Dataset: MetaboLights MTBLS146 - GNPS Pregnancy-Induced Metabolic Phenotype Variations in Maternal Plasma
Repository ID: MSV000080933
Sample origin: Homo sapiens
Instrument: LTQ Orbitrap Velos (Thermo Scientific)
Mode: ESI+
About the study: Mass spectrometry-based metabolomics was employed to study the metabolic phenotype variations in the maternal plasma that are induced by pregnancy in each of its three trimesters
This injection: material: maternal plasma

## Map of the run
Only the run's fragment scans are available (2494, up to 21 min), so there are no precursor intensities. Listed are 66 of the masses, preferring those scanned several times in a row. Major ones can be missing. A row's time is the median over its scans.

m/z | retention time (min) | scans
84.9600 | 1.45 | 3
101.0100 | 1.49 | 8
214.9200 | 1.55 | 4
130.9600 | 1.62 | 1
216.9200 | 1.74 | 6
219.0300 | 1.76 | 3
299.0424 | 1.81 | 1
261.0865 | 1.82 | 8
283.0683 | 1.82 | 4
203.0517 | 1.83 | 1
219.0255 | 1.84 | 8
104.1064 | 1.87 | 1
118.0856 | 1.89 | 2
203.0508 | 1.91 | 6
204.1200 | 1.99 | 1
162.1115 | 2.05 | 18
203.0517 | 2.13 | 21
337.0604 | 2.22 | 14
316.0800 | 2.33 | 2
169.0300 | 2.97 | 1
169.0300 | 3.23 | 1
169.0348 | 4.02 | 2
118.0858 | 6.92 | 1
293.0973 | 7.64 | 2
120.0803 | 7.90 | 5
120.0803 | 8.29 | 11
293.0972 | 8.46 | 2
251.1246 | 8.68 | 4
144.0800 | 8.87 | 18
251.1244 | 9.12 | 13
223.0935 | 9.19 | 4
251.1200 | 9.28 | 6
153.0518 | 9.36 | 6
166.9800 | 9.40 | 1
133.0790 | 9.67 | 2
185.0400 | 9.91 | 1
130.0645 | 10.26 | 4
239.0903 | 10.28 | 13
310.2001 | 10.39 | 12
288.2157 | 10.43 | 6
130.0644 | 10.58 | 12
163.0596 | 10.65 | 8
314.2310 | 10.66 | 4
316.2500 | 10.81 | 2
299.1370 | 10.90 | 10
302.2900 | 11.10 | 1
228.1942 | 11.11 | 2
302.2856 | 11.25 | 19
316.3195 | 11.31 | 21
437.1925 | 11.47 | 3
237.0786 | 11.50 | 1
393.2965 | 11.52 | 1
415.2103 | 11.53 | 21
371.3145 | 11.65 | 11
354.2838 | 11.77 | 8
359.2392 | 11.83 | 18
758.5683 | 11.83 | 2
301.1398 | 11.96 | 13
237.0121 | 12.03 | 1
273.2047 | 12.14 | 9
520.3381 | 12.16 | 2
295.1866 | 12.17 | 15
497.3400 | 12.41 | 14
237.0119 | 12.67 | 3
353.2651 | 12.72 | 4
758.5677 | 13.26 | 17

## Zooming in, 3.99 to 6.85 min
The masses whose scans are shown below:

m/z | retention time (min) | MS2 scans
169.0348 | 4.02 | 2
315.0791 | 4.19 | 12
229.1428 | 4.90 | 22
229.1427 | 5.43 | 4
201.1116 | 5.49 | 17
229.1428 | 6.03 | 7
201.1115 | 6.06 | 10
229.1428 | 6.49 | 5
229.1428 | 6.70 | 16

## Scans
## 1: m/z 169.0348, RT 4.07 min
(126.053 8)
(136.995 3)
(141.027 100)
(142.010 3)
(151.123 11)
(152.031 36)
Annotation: Ion formula probably C5H5N4O3+. A better scan would help confirm this. Much of the strong signal is not assigned to this ion.

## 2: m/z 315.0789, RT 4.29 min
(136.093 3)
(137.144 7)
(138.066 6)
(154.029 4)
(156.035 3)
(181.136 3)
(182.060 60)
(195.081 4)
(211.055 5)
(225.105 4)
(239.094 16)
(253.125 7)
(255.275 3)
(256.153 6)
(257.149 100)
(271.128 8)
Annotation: Ion formula probably C10H16N2NaO8+. A better scan would help confirm this. Much of the strong signal is not assigned to this ion.

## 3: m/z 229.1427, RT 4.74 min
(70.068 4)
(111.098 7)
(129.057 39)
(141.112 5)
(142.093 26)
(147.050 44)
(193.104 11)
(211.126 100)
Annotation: Ion formula probably C12H21O4+. A better scan would help confirm this. Much of the strong signal is not assigned to this ion.

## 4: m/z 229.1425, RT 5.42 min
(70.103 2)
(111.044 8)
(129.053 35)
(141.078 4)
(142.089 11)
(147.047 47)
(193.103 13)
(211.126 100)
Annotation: Ion formula probably C12H21O4+. A better scan would help confirm this. Much of the strong signal is not assigned to this ion.

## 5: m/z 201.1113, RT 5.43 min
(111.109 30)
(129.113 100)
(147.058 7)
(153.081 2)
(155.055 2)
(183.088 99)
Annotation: Ion formula probably C10H17O4+. A better scan would help confirm this. Much of the strong signal is not assigned to this ion.

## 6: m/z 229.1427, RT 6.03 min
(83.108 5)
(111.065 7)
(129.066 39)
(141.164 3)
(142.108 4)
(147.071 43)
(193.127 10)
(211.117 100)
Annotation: Ion formula probably C12H21O4+. A better scan would help confirm this. Much of the strong signal is not assigned to this ion.

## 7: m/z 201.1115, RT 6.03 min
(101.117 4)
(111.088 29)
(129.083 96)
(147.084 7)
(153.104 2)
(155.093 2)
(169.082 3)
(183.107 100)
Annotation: Ion formula probably C10H17O4+. A better scan would help confirm this. Much of the strong signal is not assigned to this ion.

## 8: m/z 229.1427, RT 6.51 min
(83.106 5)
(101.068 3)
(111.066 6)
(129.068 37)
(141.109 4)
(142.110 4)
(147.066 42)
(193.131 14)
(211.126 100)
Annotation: Ion formula probably C12H21O4+. A better scan would help confirm this. Much of the strong signal is not assigned to this ion.

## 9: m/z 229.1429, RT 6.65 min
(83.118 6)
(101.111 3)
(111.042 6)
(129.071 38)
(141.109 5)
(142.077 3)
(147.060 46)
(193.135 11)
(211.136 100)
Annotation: Ion formula probably C12H21O4+. A better scan would help confirm this. Much of the strong signal is not assigned to this ion.

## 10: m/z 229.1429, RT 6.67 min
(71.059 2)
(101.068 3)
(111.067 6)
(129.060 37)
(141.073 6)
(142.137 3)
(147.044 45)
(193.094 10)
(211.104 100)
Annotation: Ion formula probably C12H21O4+. A better scan would help confirm this. Much of the strong signal is not assigned to this ion.

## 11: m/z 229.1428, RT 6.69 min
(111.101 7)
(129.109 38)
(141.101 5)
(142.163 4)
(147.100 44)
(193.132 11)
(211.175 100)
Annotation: Ion formula probably C12H21O4+. A better scan would help confirm this. Much of the strong signal is not assigned to this ion.

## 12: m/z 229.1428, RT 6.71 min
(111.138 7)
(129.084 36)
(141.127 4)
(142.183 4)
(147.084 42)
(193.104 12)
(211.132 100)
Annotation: Ion formula probably C12H21O4+. A better scan would help confirm this.
Peak formulas, by exact mass: 211.132 C12H19O3+ (H2O lost)

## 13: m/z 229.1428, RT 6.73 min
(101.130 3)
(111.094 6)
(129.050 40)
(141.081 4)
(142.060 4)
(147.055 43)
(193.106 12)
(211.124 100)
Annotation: Composition C12H21O4+; not identified further. A better scan would help confirm this. Much of the strong signal is not assigned to this ion.

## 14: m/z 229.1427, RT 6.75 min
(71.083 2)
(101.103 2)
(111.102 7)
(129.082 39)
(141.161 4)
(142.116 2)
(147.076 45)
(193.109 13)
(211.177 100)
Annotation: Ion formula probably C12H21O4+. A better scan would help confirm this. Much of the strong signal is not assigned to this ion.

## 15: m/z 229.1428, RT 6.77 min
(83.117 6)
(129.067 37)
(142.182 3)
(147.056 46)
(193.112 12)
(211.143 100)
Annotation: Ion formula probably C12H21O4+. A better scan would help confirm this. Much of the strong signal is not assigned to this ion.

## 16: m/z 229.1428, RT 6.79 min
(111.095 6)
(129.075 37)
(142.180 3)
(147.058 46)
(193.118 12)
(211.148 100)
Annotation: Composition C12H21O4+; not identified further. A better scan would help confirm this. Much of the strong signal is not assigned to this ion.

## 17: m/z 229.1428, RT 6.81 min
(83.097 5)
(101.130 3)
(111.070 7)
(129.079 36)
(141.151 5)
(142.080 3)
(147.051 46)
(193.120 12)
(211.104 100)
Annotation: Ion formula probably C12H21O4+. A better scan would help confirm this. Much of the strong signal is not assigned to this ion.

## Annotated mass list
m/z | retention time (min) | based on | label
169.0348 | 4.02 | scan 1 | tentatively C5H5N4O3+ (the spectrum may be mixed)
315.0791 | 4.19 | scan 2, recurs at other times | tentatively C10H16N2NaO8+ (the spectrum may be mixed) (perhaps background, or a peak's tail)
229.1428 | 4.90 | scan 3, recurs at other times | tentatively C12H21O4+ (the spectrum may be mixed) (perhaps background, or a peak's tail)
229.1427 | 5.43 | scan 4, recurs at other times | tentatively C12H21O4+ (the spectrum may be mixed) (perhaps background, or a peak's tail)
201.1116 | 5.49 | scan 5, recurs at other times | tentatively C10H17O4+ (the spectrum may be mixed) (perhaps background, or a peak's tail)
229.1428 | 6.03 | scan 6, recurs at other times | tentatively C12H21O4+ (the spectrum may be mixed) (perhaps background, or a peak's tail)
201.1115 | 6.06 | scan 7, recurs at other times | tentatively C10H17O4+ (the spectrum may be mixed) (perhaps background, or a peak's tail)
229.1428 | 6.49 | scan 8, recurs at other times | tentatively C12H21O4+ (the spectrum may be mixed) (perhaps background, or a peak's tail)
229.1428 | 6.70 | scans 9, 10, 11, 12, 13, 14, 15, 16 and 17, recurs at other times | tentatively C12H21O4+ (the spectrum may be mixed) (perhaps background, or a peak's tail)